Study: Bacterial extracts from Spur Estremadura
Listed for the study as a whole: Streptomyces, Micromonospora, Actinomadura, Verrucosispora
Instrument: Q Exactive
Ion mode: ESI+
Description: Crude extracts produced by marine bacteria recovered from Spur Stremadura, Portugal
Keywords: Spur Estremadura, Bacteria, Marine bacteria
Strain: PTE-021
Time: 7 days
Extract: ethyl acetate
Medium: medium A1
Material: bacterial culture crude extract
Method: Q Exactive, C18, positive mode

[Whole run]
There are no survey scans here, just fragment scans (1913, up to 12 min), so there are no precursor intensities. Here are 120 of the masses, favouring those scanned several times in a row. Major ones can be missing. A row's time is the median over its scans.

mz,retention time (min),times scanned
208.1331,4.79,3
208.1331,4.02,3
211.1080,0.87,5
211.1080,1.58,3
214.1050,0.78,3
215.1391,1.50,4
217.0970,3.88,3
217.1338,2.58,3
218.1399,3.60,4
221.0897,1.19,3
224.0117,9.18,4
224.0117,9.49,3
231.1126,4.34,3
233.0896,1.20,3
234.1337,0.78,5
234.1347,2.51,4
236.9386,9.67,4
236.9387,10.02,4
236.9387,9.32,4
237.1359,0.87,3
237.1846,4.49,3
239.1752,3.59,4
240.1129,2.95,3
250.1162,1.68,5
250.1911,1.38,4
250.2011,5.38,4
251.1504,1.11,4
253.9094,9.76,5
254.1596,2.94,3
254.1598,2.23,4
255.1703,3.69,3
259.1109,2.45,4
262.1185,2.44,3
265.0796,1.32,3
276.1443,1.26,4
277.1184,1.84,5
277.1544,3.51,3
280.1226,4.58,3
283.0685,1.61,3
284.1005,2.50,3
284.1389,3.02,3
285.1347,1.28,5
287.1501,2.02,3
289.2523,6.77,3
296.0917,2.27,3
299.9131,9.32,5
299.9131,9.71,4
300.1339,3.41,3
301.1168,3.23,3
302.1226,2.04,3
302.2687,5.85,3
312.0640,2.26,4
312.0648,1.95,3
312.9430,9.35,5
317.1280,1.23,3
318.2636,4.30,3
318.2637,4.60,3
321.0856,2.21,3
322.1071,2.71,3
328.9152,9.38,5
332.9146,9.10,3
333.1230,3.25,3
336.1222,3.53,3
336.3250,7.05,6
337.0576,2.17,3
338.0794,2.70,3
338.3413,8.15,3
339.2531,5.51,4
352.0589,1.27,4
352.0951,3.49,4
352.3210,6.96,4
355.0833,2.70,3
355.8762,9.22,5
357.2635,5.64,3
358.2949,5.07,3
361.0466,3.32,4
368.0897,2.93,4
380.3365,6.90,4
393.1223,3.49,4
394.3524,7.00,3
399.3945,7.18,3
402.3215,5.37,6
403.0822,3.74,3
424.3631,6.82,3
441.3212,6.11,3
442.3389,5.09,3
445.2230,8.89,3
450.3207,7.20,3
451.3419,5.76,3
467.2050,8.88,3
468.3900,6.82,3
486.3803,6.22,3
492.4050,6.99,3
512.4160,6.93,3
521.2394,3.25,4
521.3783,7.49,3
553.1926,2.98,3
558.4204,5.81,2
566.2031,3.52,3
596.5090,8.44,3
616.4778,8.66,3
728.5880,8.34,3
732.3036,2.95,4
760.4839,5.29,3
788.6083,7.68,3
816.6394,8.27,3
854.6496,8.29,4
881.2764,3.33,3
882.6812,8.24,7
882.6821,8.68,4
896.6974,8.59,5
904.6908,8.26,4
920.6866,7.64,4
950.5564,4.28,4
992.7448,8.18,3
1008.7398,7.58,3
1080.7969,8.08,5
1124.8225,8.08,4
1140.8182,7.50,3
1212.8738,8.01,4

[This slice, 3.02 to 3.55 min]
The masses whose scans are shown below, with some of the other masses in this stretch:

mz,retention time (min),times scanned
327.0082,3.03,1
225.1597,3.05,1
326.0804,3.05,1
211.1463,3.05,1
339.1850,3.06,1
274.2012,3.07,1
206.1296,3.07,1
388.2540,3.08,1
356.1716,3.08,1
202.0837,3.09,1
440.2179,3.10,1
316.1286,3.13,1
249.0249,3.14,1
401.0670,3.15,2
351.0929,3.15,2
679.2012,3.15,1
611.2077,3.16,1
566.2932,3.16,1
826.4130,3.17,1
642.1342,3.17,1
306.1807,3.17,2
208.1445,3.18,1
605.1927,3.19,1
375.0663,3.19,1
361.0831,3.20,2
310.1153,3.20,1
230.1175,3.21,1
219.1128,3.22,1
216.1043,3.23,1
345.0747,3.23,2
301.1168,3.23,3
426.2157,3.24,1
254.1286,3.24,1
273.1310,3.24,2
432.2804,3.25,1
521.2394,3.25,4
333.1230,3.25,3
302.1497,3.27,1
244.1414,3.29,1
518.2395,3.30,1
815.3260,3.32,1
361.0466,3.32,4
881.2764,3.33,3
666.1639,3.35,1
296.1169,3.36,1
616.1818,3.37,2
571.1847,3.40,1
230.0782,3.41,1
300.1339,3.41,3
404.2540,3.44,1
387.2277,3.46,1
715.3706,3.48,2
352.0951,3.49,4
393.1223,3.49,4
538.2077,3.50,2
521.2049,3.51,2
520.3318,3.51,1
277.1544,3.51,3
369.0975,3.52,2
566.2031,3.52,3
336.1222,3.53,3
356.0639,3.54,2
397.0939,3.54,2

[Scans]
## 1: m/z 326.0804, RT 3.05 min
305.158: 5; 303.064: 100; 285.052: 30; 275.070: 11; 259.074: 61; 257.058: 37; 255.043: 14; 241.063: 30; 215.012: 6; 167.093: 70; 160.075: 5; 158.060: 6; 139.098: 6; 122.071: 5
Reads as iron adduct ion (FeC12H20N3O4+). This scan alone may not settle the call.

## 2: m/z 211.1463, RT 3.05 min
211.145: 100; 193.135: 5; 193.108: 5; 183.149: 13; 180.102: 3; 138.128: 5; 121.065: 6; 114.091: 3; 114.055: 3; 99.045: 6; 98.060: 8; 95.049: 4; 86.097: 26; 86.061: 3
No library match. Formula: undetermined. Precursor loses H2O to 193.135. Fragments with one fitting formula: 99.045 C5H7O2+, 98.060 C5H8NO+, 95.049 C6H7O+, 86.097 C5H12N+, 86.061 C4H8NO+. Commonly read as 86.097 (leucine or isoleucine immonium), though other structures fit.

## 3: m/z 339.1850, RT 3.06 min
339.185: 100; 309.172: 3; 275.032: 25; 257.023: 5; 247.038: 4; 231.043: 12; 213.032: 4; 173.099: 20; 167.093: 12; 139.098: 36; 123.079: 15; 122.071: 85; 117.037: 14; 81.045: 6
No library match. Formula candidates: C16H27N4O2S+, score 0.20. Fragments with one fitting formula: 167.093 C7H11N4O+, 139.098 C6H11N4+, 122.071 C6H8N3+, 81.045 C4H5N2+.

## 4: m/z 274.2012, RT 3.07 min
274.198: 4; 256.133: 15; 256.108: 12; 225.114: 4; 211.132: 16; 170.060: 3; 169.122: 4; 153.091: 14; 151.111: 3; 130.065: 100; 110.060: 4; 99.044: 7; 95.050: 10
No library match. Formula candidates: C14H28NO4+, score 0.47. Fragments with one fitting formula: 99.044 C5H7O2+.

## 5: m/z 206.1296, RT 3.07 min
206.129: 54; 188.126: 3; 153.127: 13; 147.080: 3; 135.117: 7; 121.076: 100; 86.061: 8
Likely formula C11H15N3O ([M+H]+, ion C11H16N3O+).
Assigned peaks:
  m/z 86.061 C4H8NO+
  m/z 121.076 C7H9N2+ loss of C4H7NO
  m/z 135.117 C10H15+ loss of CHN3O
  m/z 206.129 precursor

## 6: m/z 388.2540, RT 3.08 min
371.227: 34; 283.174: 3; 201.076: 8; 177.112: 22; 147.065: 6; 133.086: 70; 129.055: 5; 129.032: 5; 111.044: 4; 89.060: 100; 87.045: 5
[M+NH4]+ of C16H34O9, probably Octaethylene glycol, OCCOCCOCCOCCOCCOCCOCCOCCO. Class: Organooxygen compounds.
Candidates for C16H34O9 [M+NH4]+, with the chance of each:
  Octaethylene glycol, OCCOCCOCCOCCOCCOCCOCCOCCO 0.90
  something else 0.10
Assigned peaks:
  m/z 87.045 C4H7O2+
  m/z 89.060 C4H9O2+
  m/z 129.055 C6H9O3+
  m/z 133.086 C6H13O3+
  m/z 147.065 C6H11O4+
  m/z 177.112 C8H17O4+
  m/z 201.076 C9H13O5+
  m/z 371.227 C16H35O9+ loss of NH3

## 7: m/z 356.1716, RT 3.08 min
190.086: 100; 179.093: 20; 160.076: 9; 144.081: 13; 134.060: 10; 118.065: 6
Likely formula C18H21N5O3 ([M+H]+, ion C18H22N5O3+).
Assigned peaks:
  m/z 118.065 C8H8N+
  m/z 134.060 C8H8NO+
  m/z 144.081 C10H10N+
  m/z 160.076 C10H10NO+
  m/z 179.093 C8H11N4O+
  m/z 190.086 C11H12NO2+

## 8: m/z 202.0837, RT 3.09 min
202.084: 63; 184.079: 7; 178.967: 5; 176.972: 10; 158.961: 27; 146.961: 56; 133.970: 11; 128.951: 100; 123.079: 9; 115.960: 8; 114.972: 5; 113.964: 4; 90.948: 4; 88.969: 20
Likely inorganic or metal-containing ion.

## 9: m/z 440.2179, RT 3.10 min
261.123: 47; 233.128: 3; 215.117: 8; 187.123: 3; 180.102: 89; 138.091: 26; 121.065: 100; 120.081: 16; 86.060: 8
Likely formula C24H29N3O5 ([M+H]+, ion C24H30N3O5+).
Assigned peaks:
  m/z 86.060 C4H8NO+
  m/z 120.081 C8H10N+
  m/z 121.065 C8H9O+
  m/z 138.091 C8H12NO+
  m/z 180.102 C10H14NO2+
  m/z 215.117 C13H15N2O+
  m/z 261.123 C14H17N2O3+

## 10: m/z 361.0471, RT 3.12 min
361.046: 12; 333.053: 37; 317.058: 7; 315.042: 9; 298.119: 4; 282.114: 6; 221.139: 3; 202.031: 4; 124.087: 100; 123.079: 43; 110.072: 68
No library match. Formula: undetermined. Precursor loses CO to 333.053. Fragments with one fitting formula: 124.087 C6H10N3+, 110.072 C5H8N3+. Commonly read as 110.072 (histidine immonium), though other structures fit.

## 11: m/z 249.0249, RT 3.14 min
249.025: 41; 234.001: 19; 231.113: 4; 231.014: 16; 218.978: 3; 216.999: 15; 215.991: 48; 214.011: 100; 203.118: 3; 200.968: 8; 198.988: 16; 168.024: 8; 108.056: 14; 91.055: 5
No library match. Formula candidates: C8H9O9+, score 0.65; C9H13O4S2+, score 0.18. Top candidate: [M+H]+ of C8H8O9. If C8H9O9+: fragment formulas: 231.014 C8H7O8+, 216.999 C7H5O8+. Precursor loses H2O to 231.014, CH4O to 216.999.

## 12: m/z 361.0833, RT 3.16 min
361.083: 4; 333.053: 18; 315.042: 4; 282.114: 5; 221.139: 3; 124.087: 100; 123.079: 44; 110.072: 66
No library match. Formula: undetermined. Precursor loses C2H4 to 333.053. Fragments with one fitting formula: 124.087 C6H10N3+, 110.072 C5H8N3+. Commonly read as 110.072 (histidine immonium), though other structures fit.

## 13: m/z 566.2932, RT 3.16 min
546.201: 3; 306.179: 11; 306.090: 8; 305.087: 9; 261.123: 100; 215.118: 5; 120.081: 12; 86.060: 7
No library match. Formula: undetermined. Fragments with one fitting formula: 120.081 C8H10N+, 86.060 C4H8NO+.

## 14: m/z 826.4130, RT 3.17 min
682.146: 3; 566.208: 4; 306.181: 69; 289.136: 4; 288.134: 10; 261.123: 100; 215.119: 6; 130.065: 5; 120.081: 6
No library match. Formula: undetermined. Fragments with one fitting formula: 130.065 C9H8N+, 120.081 C8H10N+.

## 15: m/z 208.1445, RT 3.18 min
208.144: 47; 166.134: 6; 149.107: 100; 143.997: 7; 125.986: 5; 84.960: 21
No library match. Formula candidates: C11H18N3O+, score 0.83. Top candidate: [M+H]+ of C11H17N3O. If C11H18N3O+: fragments: 166.134 C9H16N3+, 149.107 C9H13N2+.

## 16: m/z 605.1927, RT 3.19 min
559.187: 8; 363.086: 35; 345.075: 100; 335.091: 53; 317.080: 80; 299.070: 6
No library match. Formula candidates: C35H29N2O8+, score 0.25.

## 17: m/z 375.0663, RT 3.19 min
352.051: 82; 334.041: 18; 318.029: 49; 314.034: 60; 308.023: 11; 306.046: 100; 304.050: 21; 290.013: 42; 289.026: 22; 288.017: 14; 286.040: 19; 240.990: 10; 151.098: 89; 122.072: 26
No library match. Formula: undetermined. Fragments with one fitting formula: 151.098 C7H11N4+, 122.072 C6H8N3+.

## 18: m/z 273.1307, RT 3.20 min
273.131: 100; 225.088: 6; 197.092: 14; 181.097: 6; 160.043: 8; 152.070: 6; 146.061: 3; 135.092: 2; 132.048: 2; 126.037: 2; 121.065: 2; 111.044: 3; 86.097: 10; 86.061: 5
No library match. Formula: undetermined. Fragments with one fitting formula: 135.092 C8H11N2+, 121.065 C8H9O+.

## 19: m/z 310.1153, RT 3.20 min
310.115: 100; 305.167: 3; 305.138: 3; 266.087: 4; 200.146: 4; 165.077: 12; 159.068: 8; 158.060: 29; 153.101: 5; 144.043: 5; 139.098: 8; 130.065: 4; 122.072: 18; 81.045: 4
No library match. Formula candidates: C12H16N5O5+, score 0.13. Fragments with one fitting formula: 139.098 C6H11N4+, 130.065 C9H8N+, 122.072 C6H8N3+, 81.045 C4H5N2+.

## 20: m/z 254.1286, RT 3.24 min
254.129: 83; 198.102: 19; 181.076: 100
Likely formula C15H15N3O ([M+H]+, ion C15H16N3O+).
Candidates for C15H15N3O [M+H]+, with the chance of each:
  CCC(=O)NCc1nccc2c1[nH]c1ccccc12 (in silico) 0.17
  something else 0.83
Assigned peaks:
  m/z 181.076 C12H9N2+ loss of C3H7NO
  m/z 198.102 C12H12N3+ loss of C3H4O
  m/z 254.129 precursor

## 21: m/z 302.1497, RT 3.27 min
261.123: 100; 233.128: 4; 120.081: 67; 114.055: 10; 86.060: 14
Tentative composition C16H20N3O3+. Another ion of the same compound would help confirm this.
Assigned peaks:
  m/z 86.060 C4H8NO+
  m/z 114.055 C5H8NO2+
  m/z 120.081 C8H10N+
  m/z 233.128 C13H17N2O2+ loss of C3H3NO
  m/z 261.123 C14H17N2O3+ loss of C2H3N

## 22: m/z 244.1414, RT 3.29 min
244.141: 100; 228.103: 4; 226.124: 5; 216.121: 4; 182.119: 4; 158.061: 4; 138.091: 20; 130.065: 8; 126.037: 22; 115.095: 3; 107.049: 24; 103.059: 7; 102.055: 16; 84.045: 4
Tentative composition C12H19N3NaO+. Another ion of the same compound would help confirm this.

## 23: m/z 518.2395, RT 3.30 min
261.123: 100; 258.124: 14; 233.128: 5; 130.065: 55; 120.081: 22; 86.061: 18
Composition C28H32N5O5+; not identified further. Class: Carboxylic acids and derivatives.
Assigned peaks:
  m/z 86.061 C4H8NO+
  m/z 120.081 C8H10N+
  m/z 130.065 C9H8N+
  m/z 233.128 C13H17N2O2+
  m/z 258.124 C14H16N3O2+
  m/z 261.123 C14H17N2O3+

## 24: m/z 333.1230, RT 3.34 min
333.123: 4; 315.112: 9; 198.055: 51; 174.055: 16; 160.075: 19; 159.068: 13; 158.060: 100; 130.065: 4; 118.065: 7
Likely formula C20H16N2O3 ([M+H]+, ion C20H17N2O3+).
Assigned peaks:
  m/z 118.065 C8H8N+
  m/z 130.065 C9H8N+
  m/z 158.060 C10H8NO+
  m/z 159.068 C10H9NO+•
  m/z 160.075 C10H10NO+
  m/z 174.055 C10H8NO2+
  m/z 198.055 C12H8NO2+
  m/z 315.112 C20H15N2O2+ loss of H2O
  m/z 333.123 precursor

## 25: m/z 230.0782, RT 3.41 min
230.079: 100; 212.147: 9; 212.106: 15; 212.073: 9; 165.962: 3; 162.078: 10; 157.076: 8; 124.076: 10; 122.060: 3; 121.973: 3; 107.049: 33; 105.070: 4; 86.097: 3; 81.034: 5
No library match. Formula: undetermined. Fragments with one fitting formula: 162.078 C7H8N5+, 157.076 C10H9N2+, 124.076 C7H10NO+, 107.049 C7H7O+, 105.070 C8H9+, 86.097 C5H12N+, 81.034 C5H5O+.

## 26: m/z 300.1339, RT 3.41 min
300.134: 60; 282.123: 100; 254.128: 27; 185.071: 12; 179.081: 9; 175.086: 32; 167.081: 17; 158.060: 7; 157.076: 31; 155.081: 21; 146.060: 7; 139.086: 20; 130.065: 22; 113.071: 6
Composition C16H18N3O3+; not identified further. Class: Indoles and derivatives.
Assigned peaks:
  m/z 113.071 C5H9N2O+
  m/z 130.065 C9H8N+
  m/z 139.086 C7H11N2O+
  m/z 146.060 C9H8NO+
  m/z 155.081 C7H11N2O2+
  m/z 157.076 C10H9N2+
  m/z 158.060 C10H8NO+
  m/z 167.081 C8H11N2O2+
  m/z 175.086 C10H11N2O+
  m/z 179.081 C9H11N2O2+
  m/z 185.071 C11H9N2O+
  m/z 254.128 C15H16N3O+ loss of CH2O2
  m/z 282.123 C16H16N3O2+ loss of H2O
  m/z 300.134 precursor

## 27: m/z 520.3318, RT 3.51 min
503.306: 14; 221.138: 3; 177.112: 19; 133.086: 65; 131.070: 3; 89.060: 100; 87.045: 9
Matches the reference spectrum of undecaethylene glycol. Formula C22H46O12, ion [M+NH4]+, structure OCCOCCOCCOCCOCCOCCOCCOCCOCCOCCOCCO. Class: Organic oxygen compounds > Organooxygen compounds.
Assigned peaks:
  m/z 87.045 C4H7O2+
  m/z 89.060 C4H9O2+
  m/z 131.070 C6H11O3+
  m/z 133.086 C6H13O3+
  m/z 177.112 C8H17O4+
  m/z 221.138 C10H21O5+
  m/z 503.306 C22H47O12+ loss of NH3

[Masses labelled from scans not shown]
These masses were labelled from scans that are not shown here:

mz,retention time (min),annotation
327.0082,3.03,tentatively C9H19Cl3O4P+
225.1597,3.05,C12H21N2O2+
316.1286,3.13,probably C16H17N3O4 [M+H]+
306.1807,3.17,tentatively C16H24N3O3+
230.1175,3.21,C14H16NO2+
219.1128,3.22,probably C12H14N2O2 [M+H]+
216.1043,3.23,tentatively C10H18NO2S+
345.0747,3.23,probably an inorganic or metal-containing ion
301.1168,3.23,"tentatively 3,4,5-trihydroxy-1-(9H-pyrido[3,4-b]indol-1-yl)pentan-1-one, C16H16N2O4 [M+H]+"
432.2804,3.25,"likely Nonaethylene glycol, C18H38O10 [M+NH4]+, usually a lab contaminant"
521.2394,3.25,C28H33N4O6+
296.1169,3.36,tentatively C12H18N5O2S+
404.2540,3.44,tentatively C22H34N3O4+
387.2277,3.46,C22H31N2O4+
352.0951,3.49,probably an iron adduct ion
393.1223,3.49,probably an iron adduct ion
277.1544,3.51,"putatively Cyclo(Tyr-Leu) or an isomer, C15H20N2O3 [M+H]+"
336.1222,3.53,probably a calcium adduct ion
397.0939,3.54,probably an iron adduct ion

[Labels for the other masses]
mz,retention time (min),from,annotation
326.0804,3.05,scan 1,probably an iron adduct ion
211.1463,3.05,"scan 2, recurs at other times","unknown (perhaps background, or a peak's tail)"
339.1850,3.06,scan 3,unknown
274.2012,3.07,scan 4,unknown
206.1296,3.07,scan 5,probably C11H15N3O [M+H]+
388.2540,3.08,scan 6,"likely Octaethylene glycol, C16H34O9 [M+NH4]+, usually a lab contaminant"
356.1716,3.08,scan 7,probably C18H21N5O3 [M+H]+
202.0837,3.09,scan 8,probably an inorganic or metal-containing ion
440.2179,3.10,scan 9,probably C24H29N3O5 [M+H]+
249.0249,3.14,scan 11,unknown
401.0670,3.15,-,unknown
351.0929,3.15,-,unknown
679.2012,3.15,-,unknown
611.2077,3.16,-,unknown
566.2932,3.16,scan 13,unknown
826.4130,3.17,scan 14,unknown
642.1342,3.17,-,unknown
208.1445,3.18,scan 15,unknown
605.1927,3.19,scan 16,unknown
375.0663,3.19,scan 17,unknown
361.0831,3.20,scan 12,unknown
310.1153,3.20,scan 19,unknown
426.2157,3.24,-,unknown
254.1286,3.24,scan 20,probably C15H15N3O [M+H]+
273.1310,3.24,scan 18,unknown
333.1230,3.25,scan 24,probably C20H16N2O3 [M+H]+
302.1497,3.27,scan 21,tentatively C16H20N3O3+
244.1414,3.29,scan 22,tentatively C12H19N3NaO+
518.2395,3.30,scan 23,C28H32N5O5+
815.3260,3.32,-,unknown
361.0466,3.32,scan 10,unknown
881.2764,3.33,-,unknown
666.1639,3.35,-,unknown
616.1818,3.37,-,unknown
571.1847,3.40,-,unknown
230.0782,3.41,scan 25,unknown
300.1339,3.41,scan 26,C16H18N3O3+
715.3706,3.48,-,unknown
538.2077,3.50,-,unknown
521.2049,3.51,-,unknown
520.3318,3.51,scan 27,"putatively undecaethylene glycol, C22H46O12 [M+NH4]+, usually a lab contaminant"
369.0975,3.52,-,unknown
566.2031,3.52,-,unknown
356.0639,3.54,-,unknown